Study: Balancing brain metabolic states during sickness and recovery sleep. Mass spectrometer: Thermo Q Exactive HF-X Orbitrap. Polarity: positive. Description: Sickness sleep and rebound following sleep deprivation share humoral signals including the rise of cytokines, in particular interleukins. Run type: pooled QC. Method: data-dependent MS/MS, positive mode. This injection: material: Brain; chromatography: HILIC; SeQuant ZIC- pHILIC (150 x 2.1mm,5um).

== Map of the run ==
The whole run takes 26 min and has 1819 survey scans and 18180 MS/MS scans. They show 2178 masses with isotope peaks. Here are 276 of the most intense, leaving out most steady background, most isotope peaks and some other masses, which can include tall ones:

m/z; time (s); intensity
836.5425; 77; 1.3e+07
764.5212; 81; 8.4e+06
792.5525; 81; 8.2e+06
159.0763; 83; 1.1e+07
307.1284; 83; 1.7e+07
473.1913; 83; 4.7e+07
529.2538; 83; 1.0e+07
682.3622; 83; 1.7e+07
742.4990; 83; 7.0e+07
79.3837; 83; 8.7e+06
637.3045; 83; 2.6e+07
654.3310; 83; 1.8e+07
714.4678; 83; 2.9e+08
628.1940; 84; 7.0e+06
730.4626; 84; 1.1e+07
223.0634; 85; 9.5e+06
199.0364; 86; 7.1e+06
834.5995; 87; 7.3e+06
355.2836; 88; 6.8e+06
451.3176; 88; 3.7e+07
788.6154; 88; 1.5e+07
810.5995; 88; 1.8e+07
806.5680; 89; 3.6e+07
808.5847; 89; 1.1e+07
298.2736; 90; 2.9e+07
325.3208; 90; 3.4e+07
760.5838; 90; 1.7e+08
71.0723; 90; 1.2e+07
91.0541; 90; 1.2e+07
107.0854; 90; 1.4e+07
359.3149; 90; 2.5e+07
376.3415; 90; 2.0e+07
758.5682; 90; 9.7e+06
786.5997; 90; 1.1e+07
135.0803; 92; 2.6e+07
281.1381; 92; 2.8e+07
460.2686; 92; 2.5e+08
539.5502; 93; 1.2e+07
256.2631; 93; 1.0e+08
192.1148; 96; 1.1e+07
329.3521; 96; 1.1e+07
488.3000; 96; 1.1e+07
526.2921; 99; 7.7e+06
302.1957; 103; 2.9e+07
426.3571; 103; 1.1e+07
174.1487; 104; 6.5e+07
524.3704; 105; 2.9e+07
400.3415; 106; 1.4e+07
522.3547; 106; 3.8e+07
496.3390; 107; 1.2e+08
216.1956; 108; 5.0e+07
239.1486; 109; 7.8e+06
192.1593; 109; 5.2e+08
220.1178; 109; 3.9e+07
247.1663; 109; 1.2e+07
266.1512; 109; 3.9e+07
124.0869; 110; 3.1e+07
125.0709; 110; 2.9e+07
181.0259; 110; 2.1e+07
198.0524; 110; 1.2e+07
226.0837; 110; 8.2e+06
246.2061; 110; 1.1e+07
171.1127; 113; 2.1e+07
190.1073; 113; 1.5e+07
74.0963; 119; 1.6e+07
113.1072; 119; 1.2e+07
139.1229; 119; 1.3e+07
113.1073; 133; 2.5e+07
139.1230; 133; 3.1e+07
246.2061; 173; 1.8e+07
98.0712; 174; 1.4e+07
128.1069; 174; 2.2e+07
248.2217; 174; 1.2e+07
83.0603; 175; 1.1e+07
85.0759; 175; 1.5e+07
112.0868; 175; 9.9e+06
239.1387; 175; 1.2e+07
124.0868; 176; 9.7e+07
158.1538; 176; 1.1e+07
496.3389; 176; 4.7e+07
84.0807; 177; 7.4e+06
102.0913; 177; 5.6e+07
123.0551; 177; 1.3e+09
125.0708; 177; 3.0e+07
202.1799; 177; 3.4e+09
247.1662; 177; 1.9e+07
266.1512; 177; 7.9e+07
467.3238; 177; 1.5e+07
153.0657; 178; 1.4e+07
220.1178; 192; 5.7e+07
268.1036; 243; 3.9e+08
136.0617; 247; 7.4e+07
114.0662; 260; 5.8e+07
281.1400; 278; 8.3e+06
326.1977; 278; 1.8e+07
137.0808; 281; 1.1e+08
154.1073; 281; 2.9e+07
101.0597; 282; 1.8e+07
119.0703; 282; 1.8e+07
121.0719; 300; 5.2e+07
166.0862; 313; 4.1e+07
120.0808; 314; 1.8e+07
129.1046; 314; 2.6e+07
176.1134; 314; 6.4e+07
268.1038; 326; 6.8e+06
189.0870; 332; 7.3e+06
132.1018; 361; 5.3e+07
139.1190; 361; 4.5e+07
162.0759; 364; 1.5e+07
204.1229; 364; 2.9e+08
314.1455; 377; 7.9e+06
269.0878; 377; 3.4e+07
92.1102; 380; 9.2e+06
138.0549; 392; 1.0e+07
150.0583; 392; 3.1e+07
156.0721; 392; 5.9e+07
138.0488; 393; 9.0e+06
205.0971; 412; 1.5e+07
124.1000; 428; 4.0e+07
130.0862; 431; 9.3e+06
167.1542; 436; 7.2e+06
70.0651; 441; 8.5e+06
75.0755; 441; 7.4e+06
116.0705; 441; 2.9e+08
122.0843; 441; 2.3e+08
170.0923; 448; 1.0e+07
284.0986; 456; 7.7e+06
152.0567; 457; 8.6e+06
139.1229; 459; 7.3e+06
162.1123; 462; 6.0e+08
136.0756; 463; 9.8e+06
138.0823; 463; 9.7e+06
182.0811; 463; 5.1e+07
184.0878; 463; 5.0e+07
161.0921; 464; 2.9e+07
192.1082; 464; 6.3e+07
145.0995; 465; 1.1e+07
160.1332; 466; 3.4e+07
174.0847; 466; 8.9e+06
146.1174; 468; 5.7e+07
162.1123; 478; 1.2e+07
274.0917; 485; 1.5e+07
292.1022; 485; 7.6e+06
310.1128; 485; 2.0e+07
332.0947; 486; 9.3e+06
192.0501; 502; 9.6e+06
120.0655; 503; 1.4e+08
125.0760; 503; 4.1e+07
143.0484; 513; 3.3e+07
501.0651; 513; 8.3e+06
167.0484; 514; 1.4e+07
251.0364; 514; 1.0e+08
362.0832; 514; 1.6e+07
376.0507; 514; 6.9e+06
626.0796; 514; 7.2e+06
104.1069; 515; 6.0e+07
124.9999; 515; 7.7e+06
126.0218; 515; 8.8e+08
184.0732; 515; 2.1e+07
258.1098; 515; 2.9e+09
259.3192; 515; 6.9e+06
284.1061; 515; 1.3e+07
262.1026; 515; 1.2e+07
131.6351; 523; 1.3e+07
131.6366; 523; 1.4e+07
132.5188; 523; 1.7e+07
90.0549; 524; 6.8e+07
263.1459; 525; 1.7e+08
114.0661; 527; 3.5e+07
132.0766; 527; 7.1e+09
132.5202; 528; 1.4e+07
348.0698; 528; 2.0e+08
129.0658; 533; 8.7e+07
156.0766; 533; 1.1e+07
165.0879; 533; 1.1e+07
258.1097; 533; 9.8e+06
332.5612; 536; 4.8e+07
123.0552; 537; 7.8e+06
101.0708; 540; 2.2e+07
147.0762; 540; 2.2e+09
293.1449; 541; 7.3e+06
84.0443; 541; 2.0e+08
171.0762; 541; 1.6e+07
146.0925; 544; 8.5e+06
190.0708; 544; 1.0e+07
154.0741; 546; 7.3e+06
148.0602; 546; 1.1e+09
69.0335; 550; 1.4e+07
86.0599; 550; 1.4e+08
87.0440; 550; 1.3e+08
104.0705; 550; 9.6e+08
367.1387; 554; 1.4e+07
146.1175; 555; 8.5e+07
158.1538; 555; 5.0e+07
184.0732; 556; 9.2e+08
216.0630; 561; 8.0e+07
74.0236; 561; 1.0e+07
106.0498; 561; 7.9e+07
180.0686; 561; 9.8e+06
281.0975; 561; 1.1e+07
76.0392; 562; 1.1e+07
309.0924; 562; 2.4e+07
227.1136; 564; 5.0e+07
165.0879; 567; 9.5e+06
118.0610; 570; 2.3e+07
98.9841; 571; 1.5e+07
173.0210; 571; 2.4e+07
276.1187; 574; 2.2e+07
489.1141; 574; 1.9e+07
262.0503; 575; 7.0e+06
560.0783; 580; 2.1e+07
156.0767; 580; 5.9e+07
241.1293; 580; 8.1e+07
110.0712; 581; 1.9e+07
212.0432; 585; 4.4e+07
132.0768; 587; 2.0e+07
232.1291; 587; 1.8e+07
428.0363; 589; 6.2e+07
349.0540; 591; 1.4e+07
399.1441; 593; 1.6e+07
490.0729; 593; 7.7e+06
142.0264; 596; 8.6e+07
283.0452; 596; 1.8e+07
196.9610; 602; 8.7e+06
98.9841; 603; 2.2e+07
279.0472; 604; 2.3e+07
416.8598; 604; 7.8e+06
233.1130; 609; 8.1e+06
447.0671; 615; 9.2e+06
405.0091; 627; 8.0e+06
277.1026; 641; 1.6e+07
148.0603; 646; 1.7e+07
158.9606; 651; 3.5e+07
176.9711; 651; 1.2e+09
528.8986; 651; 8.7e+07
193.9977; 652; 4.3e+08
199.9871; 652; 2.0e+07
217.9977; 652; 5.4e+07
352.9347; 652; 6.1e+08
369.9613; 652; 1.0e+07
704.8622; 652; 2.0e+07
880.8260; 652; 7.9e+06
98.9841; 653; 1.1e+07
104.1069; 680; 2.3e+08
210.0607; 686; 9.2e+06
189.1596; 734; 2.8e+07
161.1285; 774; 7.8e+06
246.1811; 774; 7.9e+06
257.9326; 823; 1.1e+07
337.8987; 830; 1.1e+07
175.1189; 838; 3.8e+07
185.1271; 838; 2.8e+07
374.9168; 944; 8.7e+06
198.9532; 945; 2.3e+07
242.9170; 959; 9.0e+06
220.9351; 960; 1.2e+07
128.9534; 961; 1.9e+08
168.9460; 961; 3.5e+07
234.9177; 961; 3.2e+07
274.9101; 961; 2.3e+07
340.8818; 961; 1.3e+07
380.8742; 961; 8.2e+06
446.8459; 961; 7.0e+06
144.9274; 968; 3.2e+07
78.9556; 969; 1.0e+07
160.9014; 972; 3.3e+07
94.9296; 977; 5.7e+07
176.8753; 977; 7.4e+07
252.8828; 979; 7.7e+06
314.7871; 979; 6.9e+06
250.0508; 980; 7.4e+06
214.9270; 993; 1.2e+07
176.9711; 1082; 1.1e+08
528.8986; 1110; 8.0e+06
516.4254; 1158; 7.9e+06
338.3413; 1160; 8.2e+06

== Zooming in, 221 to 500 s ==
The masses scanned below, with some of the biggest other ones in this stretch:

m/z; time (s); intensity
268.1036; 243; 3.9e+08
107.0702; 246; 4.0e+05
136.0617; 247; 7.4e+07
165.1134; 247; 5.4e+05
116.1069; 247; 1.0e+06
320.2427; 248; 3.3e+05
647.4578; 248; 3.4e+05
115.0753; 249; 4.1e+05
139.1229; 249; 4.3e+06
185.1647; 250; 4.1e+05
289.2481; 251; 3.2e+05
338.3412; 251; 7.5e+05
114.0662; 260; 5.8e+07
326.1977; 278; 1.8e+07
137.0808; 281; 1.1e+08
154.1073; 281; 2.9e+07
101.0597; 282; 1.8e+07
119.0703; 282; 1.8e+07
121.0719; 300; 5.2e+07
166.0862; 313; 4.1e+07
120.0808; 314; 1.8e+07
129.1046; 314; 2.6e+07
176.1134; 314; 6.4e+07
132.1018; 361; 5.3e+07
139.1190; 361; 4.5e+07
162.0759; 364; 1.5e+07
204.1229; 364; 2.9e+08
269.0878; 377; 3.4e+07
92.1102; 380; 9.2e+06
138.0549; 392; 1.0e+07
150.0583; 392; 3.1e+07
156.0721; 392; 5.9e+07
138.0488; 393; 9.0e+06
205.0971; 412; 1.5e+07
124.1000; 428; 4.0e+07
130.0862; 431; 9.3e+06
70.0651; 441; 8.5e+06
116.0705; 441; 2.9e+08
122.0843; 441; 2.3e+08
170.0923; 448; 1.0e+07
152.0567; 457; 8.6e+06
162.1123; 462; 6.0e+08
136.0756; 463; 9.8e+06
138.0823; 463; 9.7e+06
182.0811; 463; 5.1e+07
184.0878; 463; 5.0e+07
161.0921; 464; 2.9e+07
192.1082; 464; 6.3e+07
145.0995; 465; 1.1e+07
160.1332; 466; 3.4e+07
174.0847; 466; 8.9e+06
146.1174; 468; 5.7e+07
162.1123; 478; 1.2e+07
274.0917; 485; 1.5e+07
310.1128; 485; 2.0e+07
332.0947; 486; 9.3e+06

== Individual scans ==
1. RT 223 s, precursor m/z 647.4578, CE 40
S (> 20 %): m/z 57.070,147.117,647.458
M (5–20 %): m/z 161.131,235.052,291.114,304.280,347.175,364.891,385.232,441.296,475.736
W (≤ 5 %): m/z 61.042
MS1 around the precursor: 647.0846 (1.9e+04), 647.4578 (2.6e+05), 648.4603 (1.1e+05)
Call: Ion C42H64O3P+, likely [M+H]+ of C42H63O3P; structure open. (p = 0.93). Class: Benzene and substituted derivatives.
Peaks: 57.070 C4H9+ | 147.117 C11H15+ | 235.052 C12H12O3P+ | 291.114 C16H20O3P+ | 647.458 C42H64O3P+ (precursor)

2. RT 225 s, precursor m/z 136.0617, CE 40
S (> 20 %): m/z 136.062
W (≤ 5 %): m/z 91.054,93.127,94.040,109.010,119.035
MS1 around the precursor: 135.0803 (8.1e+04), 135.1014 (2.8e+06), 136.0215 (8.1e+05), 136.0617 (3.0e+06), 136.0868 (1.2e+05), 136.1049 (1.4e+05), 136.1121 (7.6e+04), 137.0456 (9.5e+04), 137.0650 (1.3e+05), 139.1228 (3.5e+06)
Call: Ion formula C5H6N5+; adduct and structure open. (p = 1.00). Class: Imidazopyrimidines.
Peaks: 94.040 C4H4N3+ (loss of CH2N2) | 119.035 C5H3N4+ (loss of NH3) | 136.062 C5H6N5+ (precursor)

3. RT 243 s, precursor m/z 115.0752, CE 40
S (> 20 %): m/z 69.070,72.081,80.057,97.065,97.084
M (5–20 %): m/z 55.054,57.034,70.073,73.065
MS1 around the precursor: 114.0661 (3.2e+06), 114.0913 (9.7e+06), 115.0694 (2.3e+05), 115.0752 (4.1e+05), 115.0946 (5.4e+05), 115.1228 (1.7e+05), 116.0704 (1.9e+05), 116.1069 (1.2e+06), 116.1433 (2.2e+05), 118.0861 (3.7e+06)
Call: Ion C6H11O2+, likely [M+H]+ of C6H10O2; structure open. (p = 0.98).
Peaks: 55.054 C4H7+ (loss of C2H4O2) | 57.034 C3H5O+ (loss of C3H6O) | 69.070 C5H9+ (loss of CH2O2) | 73.065 C4H9O+ (loss of C2H2O) | 97.065 C6H9O+ (loss of H2O)
Possible structures for C6H10O2 [M+H]+ (probability): 26% Caprolactone, O=C1CCCCCO1 | 4% Hexane-2,5-dione, CC(=O)CCC(C)=O | 4% Gamma-Caprolactone, CCC1CCC(=O)O1 | 4% 3,4-hexanedione, CCC(=O)C(=O)CC | 62% something else

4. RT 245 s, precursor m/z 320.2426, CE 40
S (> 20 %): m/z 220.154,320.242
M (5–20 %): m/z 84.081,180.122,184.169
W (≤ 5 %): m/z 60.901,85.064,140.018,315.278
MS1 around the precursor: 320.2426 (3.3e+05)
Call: Best ion formula, uncertain: C16H34NO5+. (p = 0.66).
Peaks: 84.081 C5H10N+ | 85.064 C5H9O+ | 180.122 C7H18NO4+ | 184.169 C11H22NO+ | 220.154 C10H22NO4+ | 320.242 C16H34NO5+ (precursor)

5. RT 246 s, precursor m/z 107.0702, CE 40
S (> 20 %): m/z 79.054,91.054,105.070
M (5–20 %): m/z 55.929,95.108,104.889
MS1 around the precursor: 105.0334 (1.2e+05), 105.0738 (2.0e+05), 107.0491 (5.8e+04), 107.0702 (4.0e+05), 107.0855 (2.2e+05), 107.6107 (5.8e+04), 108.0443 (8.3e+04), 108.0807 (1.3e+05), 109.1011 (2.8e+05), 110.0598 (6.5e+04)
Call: Ion C4H11O3+, likely [M+H]+ of C4H10O3; structure open. Much of the strong signal is not assigned to this ion.

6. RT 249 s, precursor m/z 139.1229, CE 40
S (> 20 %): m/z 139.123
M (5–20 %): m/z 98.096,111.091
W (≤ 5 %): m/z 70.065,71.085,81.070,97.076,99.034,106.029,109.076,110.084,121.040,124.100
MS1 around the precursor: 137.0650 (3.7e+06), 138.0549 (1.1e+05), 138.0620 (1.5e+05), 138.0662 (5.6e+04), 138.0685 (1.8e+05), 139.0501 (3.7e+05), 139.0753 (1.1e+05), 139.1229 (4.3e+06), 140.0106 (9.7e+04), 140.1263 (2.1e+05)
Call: Ion formula C8H15N2+; adduct and structure open. (p = 1.00).
Peaks: 70.065 C4H8N+ (loss of C4H7N) | 71.085 C5H11+ (loss of C3H4N2) | 81.070 C6H9+ (loss of C2H6N2) | 97.076 C5H9N2+ (loss of C3H6) | 98.096 C6H12N+ (loss of C2H3N) | 109.076 C6H9N2+ (loss of C2H6) | 111.091 C6H11N2+ (loss of C2H4) | 139.123 C8H15N2+ (precursor)

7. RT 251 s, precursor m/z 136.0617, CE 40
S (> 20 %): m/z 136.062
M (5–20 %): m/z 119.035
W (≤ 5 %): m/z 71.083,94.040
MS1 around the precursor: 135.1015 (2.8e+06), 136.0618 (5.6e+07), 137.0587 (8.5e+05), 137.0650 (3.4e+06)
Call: Ion formula C5H6N5+; adduct and structure open. (p = 1.00).
Peaks: 94.040 C4H4N3+ (loss of CH2N2) | 119.035 C5H3N4+ (loss of NH3) | 136.062 C5H6N5+ (precursor)

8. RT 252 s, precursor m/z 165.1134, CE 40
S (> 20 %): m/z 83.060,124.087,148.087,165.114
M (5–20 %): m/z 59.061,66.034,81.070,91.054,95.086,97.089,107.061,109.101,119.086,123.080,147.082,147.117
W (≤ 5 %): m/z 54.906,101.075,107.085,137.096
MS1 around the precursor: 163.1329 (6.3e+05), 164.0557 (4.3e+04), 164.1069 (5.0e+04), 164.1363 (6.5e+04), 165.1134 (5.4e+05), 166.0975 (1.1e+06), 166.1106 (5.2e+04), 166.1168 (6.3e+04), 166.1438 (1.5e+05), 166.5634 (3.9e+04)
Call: Ion formula C8H13N4+; adduct and structure open. (p = 1.00).
Peaks: 59.061 C2H7N2+ | 66.034 C4H4N+ (loss of C4H9N3) | 81.070 C6H9+ (loss of C2H4N4) | 83.060 C4H7N2+ (loss of C4H6N2) | 107.061 C6H7N2+ (loss of C2H6N2) | 124.087 C6H10N3+ (loss of C2H3N) | 148.087 C8H10N3+ (loss of NH3) | 165.114 C8H13N4+ (precursor)

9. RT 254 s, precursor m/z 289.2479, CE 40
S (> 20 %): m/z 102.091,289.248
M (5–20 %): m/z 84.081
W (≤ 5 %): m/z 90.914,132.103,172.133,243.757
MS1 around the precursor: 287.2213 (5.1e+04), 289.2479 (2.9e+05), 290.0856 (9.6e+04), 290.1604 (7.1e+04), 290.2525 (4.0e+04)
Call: Best ion formula, uncertain: C15H33N2O3+. (p = 0.63).
Peaks: 84.081 C5H10N+ | 102.091 C5H12NO+ | 132.103 C6H14NO2+ | 289.248 C15H33N2O3+ (precursor)
Possible structures for C15H32N2O3 [M+H]+ (probability): 20% CC1(C)CC(N(CCO)CCO)CC(C)(C)N1CCO | 80% something else

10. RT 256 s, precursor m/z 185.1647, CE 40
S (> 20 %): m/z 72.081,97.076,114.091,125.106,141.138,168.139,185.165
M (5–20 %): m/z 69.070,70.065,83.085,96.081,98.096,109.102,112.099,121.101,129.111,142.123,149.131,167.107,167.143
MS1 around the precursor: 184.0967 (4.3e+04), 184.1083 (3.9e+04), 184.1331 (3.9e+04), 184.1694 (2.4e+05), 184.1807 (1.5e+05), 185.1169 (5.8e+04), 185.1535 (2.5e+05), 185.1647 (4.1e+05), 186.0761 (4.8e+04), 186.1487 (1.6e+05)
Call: Ion formula C10H21N2O+; adduct and structure open. (p = 0.95).
Peaks: 69.070 C5H9+ | 70.065 C4H8N+ | 72.081 C4H10N+ | 83.085 C6H11+ | 96.081 C6H10N+ (loss of C4H11NO) | 97.076 C5H9N2+ (loss of C5H12O) | 98.096 C6H12N+ (loss of C4H9NO) | 109.102 C8H13+ (loss of C2H8N2O) | 114.091 C6H12NO+ (loss of C4H9N) | 121.101 C9H13+ | 125.106 C7H13N2+ (loss of C3H8O) | 141.138 C8H17N2+ (loss of C2H4O) | 142.123 C8H16NO+ (loss of C2H5N) | 168.139 C10H18NO+ (loss of NH3) | 185.165 C10H21N2O+ (precursor)

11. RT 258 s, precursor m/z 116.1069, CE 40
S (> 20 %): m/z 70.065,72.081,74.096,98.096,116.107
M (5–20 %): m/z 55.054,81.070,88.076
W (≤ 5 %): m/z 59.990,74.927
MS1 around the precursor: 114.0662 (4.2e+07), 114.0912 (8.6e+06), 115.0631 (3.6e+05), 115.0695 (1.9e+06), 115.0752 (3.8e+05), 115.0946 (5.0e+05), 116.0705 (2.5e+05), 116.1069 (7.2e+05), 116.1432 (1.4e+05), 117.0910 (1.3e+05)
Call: Ion formula C6H14NO+; adduct and structure open. (p = 1.00).
Peaks: 55.054 C4H7+ (loss of C2H7NO) | 70.065 C4H8N+ (loss of C2H6O) | 72.081 C4H10N+ (loss of C2H4O) | 74.096 C4H12N+ (loss of C2H2O) | 81.070 C6H9+ (loss of H2O + NH3) | 88.076 C4H10NO+ (loss of C2H4) | 98.096 C6H12N+ (loss of H2O) | 116.107 C6H14NO+ (precursor)

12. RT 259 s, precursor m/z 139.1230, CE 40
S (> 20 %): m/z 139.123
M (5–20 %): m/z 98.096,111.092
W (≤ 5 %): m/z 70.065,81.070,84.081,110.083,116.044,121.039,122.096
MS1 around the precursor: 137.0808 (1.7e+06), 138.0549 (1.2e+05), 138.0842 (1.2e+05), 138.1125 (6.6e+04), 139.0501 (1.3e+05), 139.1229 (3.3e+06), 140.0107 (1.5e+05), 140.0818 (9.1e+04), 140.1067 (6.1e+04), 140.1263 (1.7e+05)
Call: Ion formula C8H15N2+; adduct and structure open. (p = 1.00).
Peaks: 70.065 C4H8N+ (loss of C4H7N) | 81.070 C6H9+ (loss of C2H6N2) | 84.081 C5H10N+ (loss of C3H5N) | 98.096 C6H12N+ (loss of C2H3N) | 111.092 C6H11N2+ (loss of C2H4) | 122.096 C8H12N+ (loss of NH3) | 139.123 C8H15N2+ (precursor)

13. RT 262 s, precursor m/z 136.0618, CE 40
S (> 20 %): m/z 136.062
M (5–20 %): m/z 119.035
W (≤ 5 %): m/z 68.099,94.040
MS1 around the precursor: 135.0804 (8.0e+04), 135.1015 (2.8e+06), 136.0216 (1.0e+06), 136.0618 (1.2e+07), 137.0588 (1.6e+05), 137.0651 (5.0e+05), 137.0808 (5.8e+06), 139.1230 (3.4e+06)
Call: Ion formula C5H6N5+; adduct and structure open. (p = 1.00).
Peaks: 94.040 C4H4N3+ (loss of CH2N2) | 119.035 C5H3N4+ (loss of NH3) | 136.062 C5H6N5+ (precursor)

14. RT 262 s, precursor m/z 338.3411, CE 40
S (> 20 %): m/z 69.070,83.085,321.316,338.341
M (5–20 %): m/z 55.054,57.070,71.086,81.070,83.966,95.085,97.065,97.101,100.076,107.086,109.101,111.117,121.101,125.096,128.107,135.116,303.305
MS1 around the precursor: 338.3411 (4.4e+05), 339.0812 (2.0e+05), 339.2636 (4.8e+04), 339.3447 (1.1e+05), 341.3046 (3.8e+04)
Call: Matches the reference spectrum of FA 22:1 amide: C22H43NO, ion [M+H]+. (fatty acid amide).
Peaks: 55.054 C4H7+ | 57.070 C4H9+ | 69.070 C5H9+ | 71.086 C5H11+ | 81.070 C6H9+ | 83.085 C6H11+ | 95.085 C7H11+ | 97.101 C7H13+ | 100.076 C5H10NO+ | 107.086 C8H11+ | 109.101 C8H13+ | 111.117 C8H15+ | 121.101 C9H13+ | 135.116 C10H15+ | 303.305 C22H39+ (loss of H2O + NH3) | 321.316 C22H41O+ (loss of NH3) | 338.341 C22H44NO+ (precursor)

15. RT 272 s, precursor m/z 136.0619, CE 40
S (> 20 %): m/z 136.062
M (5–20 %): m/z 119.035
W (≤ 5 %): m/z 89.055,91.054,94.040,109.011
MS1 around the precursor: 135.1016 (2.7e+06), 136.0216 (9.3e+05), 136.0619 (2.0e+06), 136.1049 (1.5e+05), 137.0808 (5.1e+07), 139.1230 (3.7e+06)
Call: Losses from the precursor: NH3 to 119.035. Fragments with one fitting formula: 119.035 C5H3N4+, 94.040 C4H4N3+, 91.054 C7H7+. Often a marker: 91.054 (benzyl or tropylium); isomers are possible.

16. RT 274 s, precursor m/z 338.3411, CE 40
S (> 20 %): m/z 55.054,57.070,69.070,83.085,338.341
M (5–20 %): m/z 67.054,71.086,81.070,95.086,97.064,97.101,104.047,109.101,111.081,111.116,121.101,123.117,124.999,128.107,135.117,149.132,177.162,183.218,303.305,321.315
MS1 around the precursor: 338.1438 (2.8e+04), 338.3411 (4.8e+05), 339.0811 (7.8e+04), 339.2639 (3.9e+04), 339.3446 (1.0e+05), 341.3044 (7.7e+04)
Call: Ion C22H44NO+, likely [M+H]+ of C22H43NO; structure open. (p = 0.94). Class: Fatty Acyls.
Peaks: 55.054 C4H7+ | 57.070 C4H9+ | 67.054 C5H7+ | 69.070 C5H9+ | 71.086 C5H11+ | 81.070 C6H9+ | 83.085 C6H11+ | 95.086 C7H11+ | 97.064 C6H9O+ | 97.101 C7H13+ | 109.101 C8H13+ | 111.081 C7H11O+ | 111.116 C8H15+ | 121.101 C9H13+ | 123.117 C9H15+ | 128.107 C7H14NO+ | 135.117 C10H15+ | 149.132 C11H17+ | 303.305 C22H39+ (loss of H2O + NH3) | 321.315 C22H41O+ (loss of NH3) | 338.341 C22H44NO+ (precursor)

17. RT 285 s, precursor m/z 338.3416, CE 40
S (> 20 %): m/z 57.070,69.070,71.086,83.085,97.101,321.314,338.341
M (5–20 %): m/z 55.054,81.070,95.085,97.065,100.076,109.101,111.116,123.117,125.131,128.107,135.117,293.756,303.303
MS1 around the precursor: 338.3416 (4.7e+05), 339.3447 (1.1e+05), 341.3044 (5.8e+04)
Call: Tentative: FA 22:1 amide (C22H43NO, [M+H]+). (fatty acid amide).
Peaks: 55.054 C4H7+ | 57.070 C4H9+ | 69.070 C5H9+ | 71.086 C5H11+ | 81.070 C6H9+ | 83.085 C6H11+ | 95.085 C7H11+ | 97.065 C6H9O+ | 97.101 C7H13+ | 100.076 C5H10NO+ | 109.101 C8H13+ | 111.116 C8H15+ | 123.117 C9H15+ | 125.131 C9H17+ | 128.107 C7H14NO+ | 135.117 C10H15+ | 303.303 C22H39+ (loss of H2O + NH3) | 321.314 C22H41O+ (loss of NH3) | 338.341 C22H44NO+ (precursor)

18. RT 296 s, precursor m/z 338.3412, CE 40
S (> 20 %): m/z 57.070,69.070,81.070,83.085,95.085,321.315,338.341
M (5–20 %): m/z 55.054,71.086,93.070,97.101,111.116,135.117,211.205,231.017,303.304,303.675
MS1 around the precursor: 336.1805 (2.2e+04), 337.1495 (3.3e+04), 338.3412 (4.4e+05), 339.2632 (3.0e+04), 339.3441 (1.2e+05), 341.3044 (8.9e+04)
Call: [M+H]+ of C22H43NO. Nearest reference: FA 22:1 amide; the fit is partial. Compound class: fatty acid amide.
Peaks: 55.054 C4H7+ | 57.070 C4H9+ | 69.070 C5H9+ | 71.086 C5H11+ | 81.070 C6H9+ | 83.085 C6H11+ | 93.070 C7H9+ | 95.085 C7H11+ | 97.101 C7H13+ | 111.116 C8H15+ | 135.117 C10H15+ | 303.304 C22H39+ (loss of H2O + NH3) | 321.315 C22H41O+ (loss of NH3) | 338.341 C22H44NO+ (precursor)

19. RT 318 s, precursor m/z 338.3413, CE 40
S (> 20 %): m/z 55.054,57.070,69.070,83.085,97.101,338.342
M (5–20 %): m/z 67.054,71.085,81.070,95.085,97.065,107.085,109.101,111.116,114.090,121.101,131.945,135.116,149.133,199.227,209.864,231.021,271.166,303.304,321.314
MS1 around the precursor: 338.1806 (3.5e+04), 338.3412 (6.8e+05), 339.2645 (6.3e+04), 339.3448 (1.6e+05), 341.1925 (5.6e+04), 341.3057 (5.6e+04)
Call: Tentative: FA 22:1 amide (C22H43NO, [M+H]+). (fatty acid amide).
Peaks: 55.054 C4H7+ | 57.070 C4H9+ | 69.070 C5H9+ | 71.085 C5H11+ | 81.070 C6H9+ | 83.085 C6H11+ | 95.085 C7H11+ | 97.101 C7H13+ | 107.085 C8H11+ | 109.101 C8H13+ | 111.116 C8H15+ | 114.090 C6H12NO+ | 121.101 C9H13+ | 135.116 C10H15+ | 149.133 C11H17+ | 303.304 C22H39+ (loss of H2O + NH3) | 321.314 C22H41O+ (loss of NH3) | 338.342 C22H44NO+ (precursor)

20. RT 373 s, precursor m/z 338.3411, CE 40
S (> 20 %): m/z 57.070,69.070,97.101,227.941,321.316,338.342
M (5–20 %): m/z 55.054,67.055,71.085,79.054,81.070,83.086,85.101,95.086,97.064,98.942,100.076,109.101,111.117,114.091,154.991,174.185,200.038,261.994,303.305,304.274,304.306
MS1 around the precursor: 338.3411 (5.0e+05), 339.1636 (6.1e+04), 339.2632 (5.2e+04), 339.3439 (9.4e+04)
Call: Ion formula C22H44NO+; adduct and structure open. (p = 1.00).
Peaks: 55.054 C4H7+ | 57.070 C4H9+ | 67.055 C5H7+ | 69.070 C5H9+ | 71.085 C5H11+ | 79.054 C6H7+ | 81.070 C6H9+ | 83.086 C6H11+ | 85.101 C6H13+ | 95.086 C7H11+ | 97.064 C6H9O+ | 97.101 C7H13+ | 100.076 C5H10NO+ | 109.101 C8H13+ | 111.117 C8H15+ | 114.091 C6H12NO+ | 174.185 C10H24NO+ | 303.305 C22H39+ (loss of H2O + NH3) | 321.316 C22H41O+ (loss of NH3) | 338.342 C22H44NO+ (precursor)

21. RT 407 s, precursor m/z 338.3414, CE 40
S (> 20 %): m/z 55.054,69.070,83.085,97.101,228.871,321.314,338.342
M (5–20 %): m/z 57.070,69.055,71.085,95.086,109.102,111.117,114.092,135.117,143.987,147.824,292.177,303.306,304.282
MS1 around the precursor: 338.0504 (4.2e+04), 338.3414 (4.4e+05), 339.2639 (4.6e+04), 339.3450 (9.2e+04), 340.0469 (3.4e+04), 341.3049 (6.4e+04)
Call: Ion formula C22H44NO+; adduct and structure open. (p = 1.00).
Peaks: 55.054 C4H7+ | 57.070 C4H9+ | 69.070 C5H9+ | 71.085 C5H11+ | 83.085 C6H11+ | 95.086 C7H11+ | 97.101 C7H13+ | 109.102 C8H13+ | 111.117 C8H15+ | 114.092 C6H12NO+ | 135.117 C10H15+ | 321.314 C22H41O+ (loss of NH3) | 338.342 C22H44NO+ (precursor)

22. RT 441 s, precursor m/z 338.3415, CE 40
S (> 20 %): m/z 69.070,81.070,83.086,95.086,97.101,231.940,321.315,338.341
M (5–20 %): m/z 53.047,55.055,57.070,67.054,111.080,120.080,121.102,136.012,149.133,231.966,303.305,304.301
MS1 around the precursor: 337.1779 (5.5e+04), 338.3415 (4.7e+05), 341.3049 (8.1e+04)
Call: Ion formula C22H44NO+; adduct and structure open. (p = 1.00).
Peaks: 55.055 C4H7+ | 57.070 C4H9+ | 67.054 C5H7+ | 69.070 C5H9+ | 81.070 C6H9+ | 83.086 C6H11+ | 95.086 C7H11+ | 97.101 C7H13+ | 111.080 C7H11O+ | 121.102 C9H13+ | 149.133 C11H17+ | 303.305 C22H39+ (loss of H2O + NH3) | 304.301 C21H38N+ | 321.315 C22H41O+ (loss of NH3) | 338.341 C22H44NO+ (precursor)

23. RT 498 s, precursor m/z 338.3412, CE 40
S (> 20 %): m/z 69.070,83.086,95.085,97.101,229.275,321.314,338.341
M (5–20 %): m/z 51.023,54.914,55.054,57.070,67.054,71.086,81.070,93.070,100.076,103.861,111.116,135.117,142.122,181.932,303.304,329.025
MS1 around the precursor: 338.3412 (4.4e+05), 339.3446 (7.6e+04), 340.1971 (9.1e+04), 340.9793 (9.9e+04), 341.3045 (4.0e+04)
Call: Ion formula C22H44NO+; adduct and structure open. (p = 1.00).
Peaks: 51.023 C4H3+ | 55.054 C4H7+ | 57.070 C4H9+ | 67.054 C5H7+ | 69.070 C5H9+ | 71.086 C5H11+ | 81.070 C6H9+ | 83.086 C6H11+ | 93.070 C7H9+ | 95.085 C7H11+ | 97.101 C7H13+ | 100.076 C5H10NO+ | 111.116 C8H15+ | 135.117 C10H15+ | 142.122 C8H16NO+ | 303.304 C22H39+ (loss of H2O + NH3) | 321.314 C22H41O+ (loss of NH3) | 338.341 C22H44NO+ (precursor)

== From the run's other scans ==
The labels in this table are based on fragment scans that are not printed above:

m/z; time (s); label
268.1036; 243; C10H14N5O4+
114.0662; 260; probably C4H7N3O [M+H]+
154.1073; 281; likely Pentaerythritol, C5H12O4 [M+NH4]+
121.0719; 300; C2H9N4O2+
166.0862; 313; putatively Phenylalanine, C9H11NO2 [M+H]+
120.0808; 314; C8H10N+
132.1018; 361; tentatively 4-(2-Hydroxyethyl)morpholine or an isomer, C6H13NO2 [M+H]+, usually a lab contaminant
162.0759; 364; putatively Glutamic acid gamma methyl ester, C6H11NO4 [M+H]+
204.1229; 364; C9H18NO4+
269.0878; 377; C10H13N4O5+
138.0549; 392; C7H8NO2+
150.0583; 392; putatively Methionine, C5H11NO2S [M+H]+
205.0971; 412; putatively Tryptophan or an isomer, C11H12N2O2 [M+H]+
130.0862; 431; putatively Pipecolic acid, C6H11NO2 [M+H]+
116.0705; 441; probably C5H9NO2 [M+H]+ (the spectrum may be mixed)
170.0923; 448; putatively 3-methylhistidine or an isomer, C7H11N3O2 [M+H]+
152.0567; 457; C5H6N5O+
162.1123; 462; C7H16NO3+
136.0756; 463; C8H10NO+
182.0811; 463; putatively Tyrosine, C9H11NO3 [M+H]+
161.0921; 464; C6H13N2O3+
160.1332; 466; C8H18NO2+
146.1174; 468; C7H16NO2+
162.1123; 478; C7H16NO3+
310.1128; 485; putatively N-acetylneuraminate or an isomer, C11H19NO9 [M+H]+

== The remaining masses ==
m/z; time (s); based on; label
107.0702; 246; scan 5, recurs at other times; probably C4H10O3 [M+H]+ (the spectrum may be mixed) (perhaps background, or a peak's tail)
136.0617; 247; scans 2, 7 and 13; C5H6N5+
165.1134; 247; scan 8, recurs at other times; C8H13N4+ (perhaps background, or a peak's tail)
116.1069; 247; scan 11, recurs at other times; C6H14NO+ (perhaps background, or a peak's tail)
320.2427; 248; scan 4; tentatively C16H34NO5+
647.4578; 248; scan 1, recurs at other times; probably C42H63O3P [M+H]+ (perhaps background, or a peak's tail)
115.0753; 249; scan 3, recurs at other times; probably C6H10O2 [M+H]+ (perhaps background, or a peak's tail)
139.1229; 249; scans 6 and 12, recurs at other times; C8H15N2+ (perhaps background, or a peak's tail)
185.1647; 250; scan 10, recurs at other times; C10H21N2O+ (perhaps background, or a peak's tail)
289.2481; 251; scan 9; tentatively C15H33N2O3+
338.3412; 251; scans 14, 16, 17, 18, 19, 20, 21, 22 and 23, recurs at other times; putatively FA 22:1 amide, C22H43NO [M+H]+, usually a lab contaminant (perhaps background, or a peak's tail)
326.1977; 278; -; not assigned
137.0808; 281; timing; probably [M+H]+ of the molecule that gives 154.1073 (likely Pentaerythritol)
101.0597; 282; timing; probably [M+H-2H2O]+ of the molecule that gives 154.1073 (likely Pentaerythritol)
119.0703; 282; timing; probably [M+H-H2O]+ of the molecule that gives 154.1073 (likely Pentaerythritol)
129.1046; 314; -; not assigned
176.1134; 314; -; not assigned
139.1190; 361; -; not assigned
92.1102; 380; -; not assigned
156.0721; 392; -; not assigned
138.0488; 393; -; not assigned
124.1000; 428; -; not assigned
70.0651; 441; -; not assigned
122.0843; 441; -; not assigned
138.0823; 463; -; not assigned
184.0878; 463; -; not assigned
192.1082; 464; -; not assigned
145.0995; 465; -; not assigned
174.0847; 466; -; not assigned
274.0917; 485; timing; probably [M+H-2H2O]+ of the molecule that gives 310.1128 (putatively N-acetylneuraminate or an isomer)
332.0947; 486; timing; probably [M+Na]+ of the molecule that gives 310.1128 (putatively N-acetylneuraminate or an isomer)

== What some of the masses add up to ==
- At 281 s, 4 masses probably come from one molecule, likely Pentaerythritol (C5H12O4): 154.1073 [M+NH4]+, 137.0808 [M+H]+, 119.0703 [M+H-H2O]+ and 101.0597 [M+H-2H2O]+.
- At 485 s, 3 masses probably come from one molecule, putatively N-acetylneuraminate or an isomer (C11H19NO9): 310.1128 [M+H]+, 332.0947 [M+Na]+ and 274.0917 [M+H-2H2O]+.